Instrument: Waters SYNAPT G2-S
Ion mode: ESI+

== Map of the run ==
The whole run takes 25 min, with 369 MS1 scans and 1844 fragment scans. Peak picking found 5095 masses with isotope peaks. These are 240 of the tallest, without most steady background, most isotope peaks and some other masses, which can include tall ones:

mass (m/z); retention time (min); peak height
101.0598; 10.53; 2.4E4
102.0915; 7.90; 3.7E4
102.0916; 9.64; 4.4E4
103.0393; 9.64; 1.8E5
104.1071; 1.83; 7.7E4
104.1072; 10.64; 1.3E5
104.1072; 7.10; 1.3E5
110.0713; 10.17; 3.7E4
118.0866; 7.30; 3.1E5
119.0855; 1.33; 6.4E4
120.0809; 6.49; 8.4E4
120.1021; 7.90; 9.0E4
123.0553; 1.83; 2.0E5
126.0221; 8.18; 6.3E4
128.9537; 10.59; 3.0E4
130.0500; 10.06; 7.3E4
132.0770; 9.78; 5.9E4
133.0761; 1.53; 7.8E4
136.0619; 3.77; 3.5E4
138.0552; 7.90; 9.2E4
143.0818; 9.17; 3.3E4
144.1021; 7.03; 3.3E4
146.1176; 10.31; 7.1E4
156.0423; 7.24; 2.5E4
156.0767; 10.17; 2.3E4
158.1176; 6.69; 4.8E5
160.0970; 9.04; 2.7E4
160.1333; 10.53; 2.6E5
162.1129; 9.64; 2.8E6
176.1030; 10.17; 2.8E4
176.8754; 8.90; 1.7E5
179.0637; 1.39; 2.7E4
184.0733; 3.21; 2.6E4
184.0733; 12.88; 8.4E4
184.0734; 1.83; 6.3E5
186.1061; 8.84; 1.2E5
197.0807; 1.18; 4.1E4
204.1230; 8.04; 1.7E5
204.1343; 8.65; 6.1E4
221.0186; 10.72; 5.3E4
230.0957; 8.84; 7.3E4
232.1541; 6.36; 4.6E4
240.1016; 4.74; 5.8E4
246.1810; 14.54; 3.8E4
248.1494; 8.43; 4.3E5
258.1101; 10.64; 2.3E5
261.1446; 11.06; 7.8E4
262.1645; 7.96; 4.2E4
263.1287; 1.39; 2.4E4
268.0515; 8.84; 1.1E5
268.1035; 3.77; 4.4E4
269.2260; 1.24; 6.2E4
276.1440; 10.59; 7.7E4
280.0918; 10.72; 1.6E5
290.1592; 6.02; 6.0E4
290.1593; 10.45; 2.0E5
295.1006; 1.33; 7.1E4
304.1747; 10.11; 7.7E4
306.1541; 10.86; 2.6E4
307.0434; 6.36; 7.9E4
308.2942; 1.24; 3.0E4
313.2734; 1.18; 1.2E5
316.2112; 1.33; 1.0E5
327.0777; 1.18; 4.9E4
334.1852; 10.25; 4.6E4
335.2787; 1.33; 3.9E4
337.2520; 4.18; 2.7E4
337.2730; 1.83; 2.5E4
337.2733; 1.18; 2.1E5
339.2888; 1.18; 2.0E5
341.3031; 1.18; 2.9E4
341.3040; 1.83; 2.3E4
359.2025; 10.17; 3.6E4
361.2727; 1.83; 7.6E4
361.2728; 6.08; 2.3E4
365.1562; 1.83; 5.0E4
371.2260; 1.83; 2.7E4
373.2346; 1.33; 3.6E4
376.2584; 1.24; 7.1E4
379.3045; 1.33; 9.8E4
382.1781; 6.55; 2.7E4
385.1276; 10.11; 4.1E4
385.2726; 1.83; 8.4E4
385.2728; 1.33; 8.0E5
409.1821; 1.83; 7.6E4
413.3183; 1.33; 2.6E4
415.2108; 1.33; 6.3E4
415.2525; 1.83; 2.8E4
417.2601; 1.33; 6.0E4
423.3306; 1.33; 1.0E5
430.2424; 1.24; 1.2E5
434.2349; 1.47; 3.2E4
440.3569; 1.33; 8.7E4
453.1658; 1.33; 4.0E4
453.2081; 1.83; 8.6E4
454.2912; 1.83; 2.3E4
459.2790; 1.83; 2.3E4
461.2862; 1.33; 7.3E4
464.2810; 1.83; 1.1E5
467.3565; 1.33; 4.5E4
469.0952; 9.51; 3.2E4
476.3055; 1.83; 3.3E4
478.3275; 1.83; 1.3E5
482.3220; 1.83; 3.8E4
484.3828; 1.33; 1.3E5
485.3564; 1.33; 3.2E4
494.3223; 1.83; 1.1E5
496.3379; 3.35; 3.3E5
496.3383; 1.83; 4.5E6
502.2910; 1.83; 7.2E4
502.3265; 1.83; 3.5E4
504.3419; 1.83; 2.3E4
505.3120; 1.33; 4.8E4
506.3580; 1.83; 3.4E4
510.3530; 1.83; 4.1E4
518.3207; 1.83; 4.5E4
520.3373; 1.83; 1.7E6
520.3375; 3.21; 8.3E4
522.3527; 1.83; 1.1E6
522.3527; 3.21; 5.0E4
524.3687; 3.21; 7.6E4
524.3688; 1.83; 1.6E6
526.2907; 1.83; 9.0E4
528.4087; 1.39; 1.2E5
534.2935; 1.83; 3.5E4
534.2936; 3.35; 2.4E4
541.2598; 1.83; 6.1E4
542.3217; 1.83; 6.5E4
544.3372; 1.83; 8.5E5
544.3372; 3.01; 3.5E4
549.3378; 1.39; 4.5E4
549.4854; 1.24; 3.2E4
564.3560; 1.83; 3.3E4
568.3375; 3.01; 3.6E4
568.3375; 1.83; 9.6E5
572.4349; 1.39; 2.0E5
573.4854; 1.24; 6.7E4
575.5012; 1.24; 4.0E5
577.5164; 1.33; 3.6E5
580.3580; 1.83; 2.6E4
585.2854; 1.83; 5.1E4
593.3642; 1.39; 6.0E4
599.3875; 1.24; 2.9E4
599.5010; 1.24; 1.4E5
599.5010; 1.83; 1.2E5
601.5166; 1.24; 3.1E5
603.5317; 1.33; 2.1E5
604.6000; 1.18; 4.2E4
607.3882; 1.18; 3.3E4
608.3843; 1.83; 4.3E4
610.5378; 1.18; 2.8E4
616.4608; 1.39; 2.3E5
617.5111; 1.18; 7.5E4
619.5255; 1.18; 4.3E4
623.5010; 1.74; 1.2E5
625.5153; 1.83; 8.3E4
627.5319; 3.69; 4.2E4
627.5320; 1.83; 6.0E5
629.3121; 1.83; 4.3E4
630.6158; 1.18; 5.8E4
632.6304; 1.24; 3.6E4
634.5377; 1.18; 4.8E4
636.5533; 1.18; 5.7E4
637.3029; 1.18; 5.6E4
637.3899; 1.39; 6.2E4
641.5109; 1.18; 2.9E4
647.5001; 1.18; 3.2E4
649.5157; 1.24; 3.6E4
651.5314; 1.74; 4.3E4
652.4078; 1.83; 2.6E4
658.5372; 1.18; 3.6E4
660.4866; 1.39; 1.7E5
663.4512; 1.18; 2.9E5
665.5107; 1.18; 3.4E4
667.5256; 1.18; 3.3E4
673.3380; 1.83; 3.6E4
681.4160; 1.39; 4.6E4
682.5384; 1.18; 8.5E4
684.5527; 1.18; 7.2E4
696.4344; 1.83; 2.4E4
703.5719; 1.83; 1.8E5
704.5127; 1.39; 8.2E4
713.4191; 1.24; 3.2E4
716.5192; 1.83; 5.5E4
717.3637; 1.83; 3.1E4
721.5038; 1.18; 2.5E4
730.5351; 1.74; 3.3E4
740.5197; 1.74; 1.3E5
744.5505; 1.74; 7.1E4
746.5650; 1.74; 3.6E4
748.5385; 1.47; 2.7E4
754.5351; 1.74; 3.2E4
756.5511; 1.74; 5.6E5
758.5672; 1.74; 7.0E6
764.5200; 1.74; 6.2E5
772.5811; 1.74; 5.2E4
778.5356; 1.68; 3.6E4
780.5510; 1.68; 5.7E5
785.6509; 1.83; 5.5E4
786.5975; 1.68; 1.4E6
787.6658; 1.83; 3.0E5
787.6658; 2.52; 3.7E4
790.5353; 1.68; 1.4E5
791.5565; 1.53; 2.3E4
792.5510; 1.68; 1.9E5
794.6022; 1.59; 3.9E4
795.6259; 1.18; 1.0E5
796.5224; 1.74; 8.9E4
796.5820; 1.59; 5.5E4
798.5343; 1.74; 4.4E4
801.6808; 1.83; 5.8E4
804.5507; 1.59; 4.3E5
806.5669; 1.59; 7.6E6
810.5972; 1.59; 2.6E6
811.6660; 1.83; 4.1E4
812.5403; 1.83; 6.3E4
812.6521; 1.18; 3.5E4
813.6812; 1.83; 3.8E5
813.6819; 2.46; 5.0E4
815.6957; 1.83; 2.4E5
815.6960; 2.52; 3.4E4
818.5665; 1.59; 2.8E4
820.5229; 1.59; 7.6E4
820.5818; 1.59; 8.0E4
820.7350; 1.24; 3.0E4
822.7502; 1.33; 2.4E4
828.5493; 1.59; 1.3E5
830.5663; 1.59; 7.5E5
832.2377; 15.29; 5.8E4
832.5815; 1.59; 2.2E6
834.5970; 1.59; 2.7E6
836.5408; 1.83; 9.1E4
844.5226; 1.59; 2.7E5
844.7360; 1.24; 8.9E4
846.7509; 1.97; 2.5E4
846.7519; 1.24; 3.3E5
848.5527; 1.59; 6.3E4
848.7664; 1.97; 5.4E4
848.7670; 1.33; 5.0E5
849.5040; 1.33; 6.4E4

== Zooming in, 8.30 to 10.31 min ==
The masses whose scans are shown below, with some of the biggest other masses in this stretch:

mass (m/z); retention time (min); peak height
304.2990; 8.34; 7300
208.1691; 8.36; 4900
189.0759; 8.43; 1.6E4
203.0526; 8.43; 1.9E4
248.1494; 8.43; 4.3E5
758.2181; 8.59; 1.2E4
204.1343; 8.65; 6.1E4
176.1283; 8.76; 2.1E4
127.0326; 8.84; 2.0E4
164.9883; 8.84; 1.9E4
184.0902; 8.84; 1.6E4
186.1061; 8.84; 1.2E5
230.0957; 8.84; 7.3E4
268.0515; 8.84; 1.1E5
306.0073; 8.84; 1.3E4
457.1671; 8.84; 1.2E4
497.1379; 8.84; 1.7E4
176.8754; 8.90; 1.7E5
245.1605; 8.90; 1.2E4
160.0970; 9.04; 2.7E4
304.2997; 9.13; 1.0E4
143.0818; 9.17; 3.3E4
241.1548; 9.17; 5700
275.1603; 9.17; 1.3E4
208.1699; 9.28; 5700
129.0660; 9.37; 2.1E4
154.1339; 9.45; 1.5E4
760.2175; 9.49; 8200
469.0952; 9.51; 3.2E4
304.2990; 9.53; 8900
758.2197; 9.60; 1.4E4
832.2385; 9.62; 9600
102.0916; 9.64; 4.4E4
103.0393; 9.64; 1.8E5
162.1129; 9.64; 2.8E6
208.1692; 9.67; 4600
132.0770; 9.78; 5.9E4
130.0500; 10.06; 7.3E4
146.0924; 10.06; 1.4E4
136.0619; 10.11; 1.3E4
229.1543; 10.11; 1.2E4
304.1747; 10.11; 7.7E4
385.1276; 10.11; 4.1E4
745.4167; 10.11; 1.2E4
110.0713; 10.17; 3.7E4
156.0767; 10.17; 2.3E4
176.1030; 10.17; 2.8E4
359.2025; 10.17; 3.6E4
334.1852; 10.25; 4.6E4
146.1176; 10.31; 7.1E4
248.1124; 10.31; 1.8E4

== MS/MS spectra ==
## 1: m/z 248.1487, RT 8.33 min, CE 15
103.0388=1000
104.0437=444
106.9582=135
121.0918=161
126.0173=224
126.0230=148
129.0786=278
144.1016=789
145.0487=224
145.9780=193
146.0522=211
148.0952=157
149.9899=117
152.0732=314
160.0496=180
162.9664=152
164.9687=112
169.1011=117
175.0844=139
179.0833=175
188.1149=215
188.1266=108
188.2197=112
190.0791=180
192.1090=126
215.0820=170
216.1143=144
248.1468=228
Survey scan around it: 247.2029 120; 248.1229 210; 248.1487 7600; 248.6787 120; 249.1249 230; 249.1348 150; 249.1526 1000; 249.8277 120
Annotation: Ion formula probably C11H22NO5+. This scan alone may not settle the call. Much of the strong signal is not assigned to this ion.

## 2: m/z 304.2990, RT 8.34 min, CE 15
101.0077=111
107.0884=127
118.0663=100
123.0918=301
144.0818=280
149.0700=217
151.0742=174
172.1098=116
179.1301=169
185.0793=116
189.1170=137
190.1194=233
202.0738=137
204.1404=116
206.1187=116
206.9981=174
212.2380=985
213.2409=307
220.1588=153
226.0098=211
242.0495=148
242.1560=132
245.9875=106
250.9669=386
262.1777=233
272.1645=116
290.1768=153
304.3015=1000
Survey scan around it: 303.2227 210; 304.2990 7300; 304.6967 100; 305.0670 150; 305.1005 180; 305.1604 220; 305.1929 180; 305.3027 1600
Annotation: Tentatively Benzododecinium, CCCCCCCCCCCC[N+](C)(C)Cc1ccccc1 or a related isomer (C21H38N, [M]+). Much of the strong signal is not assigned to this ion.

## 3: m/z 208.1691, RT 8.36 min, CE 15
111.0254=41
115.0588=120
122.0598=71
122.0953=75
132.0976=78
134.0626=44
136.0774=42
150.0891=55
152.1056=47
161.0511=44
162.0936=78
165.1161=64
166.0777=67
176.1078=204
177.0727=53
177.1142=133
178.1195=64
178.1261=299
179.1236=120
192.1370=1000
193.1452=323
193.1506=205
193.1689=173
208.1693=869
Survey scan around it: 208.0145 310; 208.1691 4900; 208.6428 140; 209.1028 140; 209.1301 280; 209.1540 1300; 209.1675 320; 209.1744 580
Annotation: Ion formula probably C13H22NO+. This scan alone may not settle the call.

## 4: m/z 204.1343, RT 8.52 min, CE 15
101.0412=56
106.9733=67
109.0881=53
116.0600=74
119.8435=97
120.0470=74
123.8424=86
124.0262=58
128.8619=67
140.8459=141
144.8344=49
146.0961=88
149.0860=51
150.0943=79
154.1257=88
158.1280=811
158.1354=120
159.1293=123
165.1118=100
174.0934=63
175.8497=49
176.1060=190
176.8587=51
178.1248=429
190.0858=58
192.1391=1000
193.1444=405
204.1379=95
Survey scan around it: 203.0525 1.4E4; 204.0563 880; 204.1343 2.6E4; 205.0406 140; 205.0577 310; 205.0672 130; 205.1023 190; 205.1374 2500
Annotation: Ion formula C8H18N3O3+; adduct and structure open. This scan alone may not settle the call. Much of the strong signal is not assigned to this ion.

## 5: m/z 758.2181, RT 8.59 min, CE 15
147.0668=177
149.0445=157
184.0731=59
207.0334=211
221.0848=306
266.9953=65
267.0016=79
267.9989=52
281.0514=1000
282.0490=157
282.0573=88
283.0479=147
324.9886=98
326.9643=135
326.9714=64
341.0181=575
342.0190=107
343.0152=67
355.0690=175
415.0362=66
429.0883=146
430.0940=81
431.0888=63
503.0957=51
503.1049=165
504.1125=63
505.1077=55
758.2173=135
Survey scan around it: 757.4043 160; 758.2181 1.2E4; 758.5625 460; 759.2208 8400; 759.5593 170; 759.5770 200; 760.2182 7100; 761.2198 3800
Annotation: By mass alone: 149.0445 C5H9O5+, 147.0668 C7H7N4+. Formula: undetermined. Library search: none.

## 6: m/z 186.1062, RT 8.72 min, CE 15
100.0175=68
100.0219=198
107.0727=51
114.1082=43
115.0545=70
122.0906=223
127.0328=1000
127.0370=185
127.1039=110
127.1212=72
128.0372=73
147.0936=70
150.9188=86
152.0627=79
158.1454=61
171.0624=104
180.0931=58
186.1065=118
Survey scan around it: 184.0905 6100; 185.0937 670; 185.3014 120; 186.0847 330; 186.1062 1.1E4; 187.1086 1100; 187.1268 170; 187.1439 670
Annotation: Losses from the precursor: C3H9N to 127.0328, CH2O2 + H2O to 122.0906. By mass alone: 115.0545 C9H7+. Formula: undetermined. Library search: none.

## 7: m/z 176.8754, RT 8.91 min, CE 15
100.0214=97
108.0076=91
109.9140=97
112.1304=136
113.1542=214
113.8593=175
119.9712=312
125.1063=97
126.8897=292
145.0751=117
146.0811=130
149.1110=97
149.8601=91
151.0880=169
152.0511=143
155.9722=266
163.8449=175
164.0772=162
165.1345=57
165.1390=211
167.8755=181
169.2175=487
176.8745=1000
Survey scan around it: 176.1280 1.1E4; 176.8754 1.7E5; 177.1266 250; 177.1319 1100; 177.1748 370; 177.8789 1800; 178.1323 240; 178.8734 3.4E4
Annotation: Formula: undetermined. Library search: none.

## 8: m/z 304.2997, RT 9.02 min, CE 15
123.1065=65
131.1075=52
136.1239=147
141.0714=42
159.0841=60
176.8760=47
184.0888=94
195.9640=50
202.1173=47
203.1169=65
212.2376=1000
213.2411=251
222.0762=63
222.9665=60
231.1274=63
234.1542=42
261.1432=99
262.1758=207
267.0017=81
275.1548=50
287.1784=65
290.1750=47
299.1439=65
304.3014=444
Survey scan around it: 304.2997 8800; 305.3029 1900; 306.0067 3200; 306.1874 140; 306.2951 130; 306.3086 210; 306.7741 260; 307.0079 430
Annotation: Tentatively Benzododecinium, CCCCCCCCCCCC[N+](C)(C)Cc1ccccc1 or a related isomer (C21H38N, [M]+). Confidence 0.52. Class: Benzene and substituted derivatives. This scan alone may not settle the call.
Annotated peaks: m/z 304.3014 C21H38N+ (precursor); m/z 212.2376 C14H30N+ loss of C7H8

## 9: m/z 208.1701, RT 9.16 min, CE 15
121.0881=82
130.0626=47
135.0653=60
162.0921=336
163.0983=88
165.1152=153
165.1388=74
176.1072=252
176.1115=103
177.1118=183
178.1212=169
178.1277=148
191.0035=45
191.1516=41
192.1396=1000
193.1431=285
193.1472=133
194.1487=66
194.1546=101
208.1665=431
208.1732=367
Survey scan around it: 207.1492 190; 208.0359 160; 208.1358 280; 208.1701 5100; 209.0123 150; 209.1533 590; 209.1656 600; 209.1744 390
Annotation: By mass alone: 165.1388 C10H17N2+. Formula: undetermined. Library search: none.

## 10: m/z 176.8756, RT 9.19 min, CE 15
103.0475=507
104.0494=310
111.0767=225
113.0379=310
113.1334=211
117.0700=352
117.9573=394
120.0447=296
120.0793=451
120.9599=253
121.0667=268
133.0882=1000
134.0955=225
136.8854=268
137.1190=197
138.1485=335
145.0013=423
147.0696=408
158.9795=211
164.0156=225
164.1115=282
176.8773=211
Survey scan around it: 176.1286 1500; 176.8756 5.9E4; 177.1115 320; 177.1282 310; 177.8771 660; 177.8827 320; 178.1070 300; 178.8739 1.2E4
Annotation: Formula: undetermined. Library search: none.

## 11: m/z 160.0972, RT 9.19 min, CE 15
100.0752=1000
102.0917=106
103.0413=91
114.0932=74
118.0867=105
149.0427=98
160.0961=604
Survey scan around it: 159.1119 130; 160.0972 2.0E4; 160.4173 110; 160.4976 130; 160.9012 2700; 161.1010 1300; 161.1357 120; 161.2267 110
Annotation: Losses from the precursor: C2H2O to 118.0867. By mass alone: 118.0867 C5H12NO2+, 102.0917 C5H12NO+. Formula: undetermined. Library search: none.

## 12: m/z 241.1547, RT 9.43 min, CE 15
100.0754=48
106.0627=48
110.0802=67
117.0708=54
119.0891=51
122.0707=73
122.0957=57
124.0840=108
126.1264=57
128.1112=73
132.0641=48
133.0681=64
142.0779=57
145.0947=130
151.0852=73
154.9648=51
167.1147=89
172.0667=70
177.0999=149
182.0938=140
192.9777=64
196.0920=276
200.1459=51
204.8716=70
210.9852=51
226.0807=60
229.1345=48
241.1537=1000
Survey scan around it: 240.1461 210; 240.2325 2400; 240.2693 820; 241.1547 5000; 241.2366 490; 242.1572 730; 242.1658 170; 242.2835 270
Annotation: Ion formula probably C12H21N2O3+. This scan alone may not settle the call.

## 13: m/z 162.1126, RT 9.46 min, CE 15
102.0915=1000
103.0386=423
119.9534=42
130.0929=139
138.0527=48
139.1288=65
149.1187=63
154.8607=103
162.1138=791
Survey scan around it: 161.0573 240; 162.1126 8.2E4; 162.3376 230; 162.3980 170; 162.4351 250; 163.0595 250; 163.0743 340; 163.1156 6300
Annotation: Losses from the precursor: C2H4O2 to 102.0915. By mass alone: 102.0915 C5H12NO+. Formula: undetermined. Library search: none.

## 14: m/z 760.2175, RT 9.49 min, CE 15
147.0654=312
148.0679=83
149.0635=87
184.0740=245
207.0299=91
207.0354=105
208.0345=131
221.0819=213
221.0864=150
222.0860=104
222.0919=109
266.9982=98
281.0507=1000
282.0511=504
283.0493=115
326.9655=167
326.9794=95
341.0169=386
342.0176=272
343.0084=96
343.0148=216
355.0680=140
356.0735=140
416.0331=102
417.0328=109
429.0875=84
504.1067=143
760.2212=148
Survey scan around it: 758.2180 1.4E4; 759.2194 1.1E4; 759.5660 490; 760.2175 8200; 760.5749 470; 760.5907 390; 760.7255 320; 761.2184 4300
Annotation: By mass alone: 147.0654 C6H11O4+. Formula: undetermined. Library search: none.

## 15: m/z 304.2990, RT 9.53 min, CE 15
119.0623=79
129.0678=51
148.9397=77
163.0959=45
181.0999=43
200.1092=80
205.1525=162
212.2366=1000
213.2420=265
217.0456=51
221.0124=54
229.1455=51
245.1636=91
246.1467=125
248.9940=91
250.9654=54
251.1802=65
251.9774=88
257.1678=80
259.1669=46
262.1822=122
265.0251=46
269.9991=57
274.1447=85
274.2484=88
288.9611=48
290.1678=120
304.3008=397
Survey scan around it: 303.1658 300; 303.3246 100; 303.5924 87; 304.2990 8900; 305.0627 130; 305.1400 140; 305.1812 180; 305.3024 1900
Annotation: Tentatively Benzododecinium, CCCCCCCCCCCC[N+](C)(C)Cc1ccccc1 or a related isomer (C21H38N, [M]+). Confidence 0.56. Class: Benzene and substituted derivatives.
Annotated peaks: m/z 304.3008 C21H38N+ (precursor); m/z 212.2366 C14H30N+ loss of C7H8

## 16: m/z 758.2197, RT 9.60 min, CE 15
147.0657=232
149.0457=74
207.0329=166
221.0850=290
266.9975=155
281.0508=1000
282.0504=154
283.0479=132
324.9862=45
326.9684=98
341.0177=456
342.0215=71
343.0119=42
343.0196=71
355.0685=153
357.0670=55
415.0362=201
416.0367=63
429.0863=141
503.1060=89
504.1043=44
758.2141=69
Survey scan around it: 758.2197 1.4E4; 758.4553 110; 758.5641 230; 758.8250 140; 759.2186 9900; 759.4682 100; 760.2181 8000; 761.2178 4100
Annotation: By mass alone: 149.0457 C6H5N4O+, 147.0657 C6H11O4+. Formula: undetermined. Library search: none.

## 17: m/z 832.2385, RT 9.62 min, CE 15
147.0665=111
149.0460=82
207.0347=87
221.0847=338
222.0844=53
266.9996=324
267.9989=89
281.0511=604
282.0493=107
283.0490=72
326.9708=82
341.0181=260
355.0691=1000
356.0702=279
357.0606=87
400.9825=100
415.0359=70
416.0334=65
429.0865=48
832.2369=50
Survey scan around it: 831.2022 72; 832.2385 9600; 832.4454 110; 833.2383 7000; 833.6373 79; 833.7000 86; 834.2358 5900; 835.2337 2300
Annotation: By mass alone: 149.0460 C6H5N4O+, 147.0665 C7H7N4+. Formula: undetermined. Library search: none.

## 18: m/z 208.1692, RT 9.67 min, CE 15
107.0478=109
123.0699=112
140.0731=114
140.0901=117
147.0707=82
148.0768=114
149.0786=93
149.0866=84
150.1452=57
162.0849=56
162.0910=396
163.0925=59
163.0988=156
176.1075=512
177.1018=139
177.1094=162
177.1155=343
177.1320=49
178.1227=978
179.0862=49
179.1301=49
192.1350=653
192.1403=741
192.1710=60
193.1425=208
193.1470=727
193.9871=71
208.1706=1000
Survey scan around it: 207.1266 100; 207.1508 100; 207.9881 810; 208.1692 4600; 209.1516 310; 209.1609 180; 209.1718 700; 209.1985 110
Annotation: Ion formula probably C13H22NO+. This scan alone may not settle the call.

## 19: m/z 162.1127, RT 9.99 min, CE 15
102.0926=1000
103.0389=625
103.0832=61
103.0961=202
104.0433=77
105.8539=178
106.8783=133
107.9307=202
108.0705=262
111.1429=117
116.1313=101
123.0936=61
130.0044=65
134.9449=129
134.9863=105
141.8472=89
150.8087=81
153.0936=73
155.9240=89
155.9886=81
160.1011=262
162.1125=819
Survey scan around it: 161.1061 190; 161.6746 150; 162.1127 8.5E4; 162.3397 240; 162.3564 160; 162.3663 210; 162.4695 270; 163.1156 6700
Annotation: Losses from the precursor: C3H9N to 103.0389, C2H4O2 to 102.0926. By mass alone: 103.0389 C4H7O3+. Formula: undetermined. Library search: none.

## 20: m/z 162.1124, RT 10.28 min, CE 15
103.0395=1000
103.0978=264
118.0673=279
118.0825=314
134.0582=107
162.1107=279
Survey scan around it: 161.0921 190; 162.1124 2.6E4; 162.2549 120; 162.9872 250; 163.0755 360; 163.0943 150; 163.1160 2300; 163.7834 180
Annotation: Tentatively Carnitine, C[N+](C)(C)CC(O)CC(=O)O (C7H16NO3, [M]+). Confidence 0.57. Class: Organonitrogen compounds. This scan alone may not settle the call.
Annotated peaks: m/z 103.0395 C4H7O3+ loss of C3H9N
Ranked candidates for C7H16NO3 [M]+: Carnitine, C[N+](C)(C)CC(O)CC(=O)O (0.57); none of these (0.43)

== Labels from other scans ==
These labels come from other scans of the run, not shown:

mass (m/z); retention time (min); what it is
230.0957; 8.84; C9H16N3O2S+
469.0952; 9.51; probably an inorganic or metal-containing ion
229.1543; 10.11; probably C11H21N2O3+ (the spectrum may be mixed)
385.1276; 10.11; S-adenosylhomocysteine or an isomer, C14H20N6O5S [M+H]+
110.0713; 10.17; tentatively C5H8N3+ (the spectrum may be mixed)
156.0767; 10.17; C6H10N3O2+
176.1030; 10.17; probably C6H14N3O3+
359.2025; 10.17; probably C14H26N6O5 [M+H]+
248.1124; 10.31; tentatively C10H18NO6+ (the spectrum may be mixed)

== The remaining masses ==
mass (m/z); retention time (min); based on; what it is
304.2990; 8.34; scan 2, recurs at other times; tentatively Benzododecinium or an isomer, C21H38N [M]+ (the spectrum may be mixed), usually a lab contaminant (perhaps background, or a peak's tail)
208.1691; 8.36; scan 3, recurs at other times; tentatively C13H22NO+ (perhaps background, or a peak's tail)
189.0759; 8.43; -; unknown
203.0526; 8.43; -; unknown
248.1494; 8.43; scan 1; tentatively C11H22NO5+ (the spectrum may be mixed)
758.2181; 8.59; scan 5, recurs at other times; unknown (perhaps background, or a peak's tail)
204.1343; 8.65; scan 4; probably C8H18N3O3+ (the spectrum may be mixed)
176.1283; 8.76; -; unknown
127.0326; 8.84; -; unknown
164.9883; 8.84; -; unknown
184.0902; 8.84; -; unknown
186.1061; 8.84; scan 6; unknown
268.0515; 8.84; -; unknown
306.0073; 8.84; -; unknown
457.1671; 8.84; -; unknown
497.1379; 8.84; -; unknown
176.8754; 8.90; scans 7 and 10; unknown
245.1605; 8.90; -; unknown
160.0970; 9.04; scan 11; unknown
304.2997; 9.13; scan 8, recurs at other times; tentatively Benzododecinium or an isomer, C21H38N [M]+, usually a lab contaminant (perhaps background, or a peak's tail)
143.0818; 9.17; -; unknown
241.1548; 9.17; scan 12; tentatively C12H21N2O3+
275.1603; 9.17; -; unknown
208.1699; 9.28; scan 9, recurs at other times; unknown (perhaps background, or a peak's tail)
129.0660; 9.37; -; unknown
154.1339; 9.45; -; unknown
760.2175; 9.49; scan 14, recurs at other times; unknown (perhaps background, or a peak's tail)
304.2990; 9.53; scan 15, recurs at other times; tentatively Benzododecinium or an isomer, C21H38N [M]+, usually a lab contaminant (perhaps background, or a peak's tail)
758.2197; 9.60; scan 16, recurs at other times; unknown (perhaps background, or a peak's tail)
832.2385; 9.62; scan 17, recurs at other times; unknown (perhaps background, or a peak's tail)
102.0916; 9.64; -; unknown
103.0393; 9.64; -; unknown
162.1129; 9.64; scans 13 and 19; unknown
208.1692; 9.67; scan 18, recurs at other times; tentatively C13H22NO+ (perhaps background, or a peak's tail)
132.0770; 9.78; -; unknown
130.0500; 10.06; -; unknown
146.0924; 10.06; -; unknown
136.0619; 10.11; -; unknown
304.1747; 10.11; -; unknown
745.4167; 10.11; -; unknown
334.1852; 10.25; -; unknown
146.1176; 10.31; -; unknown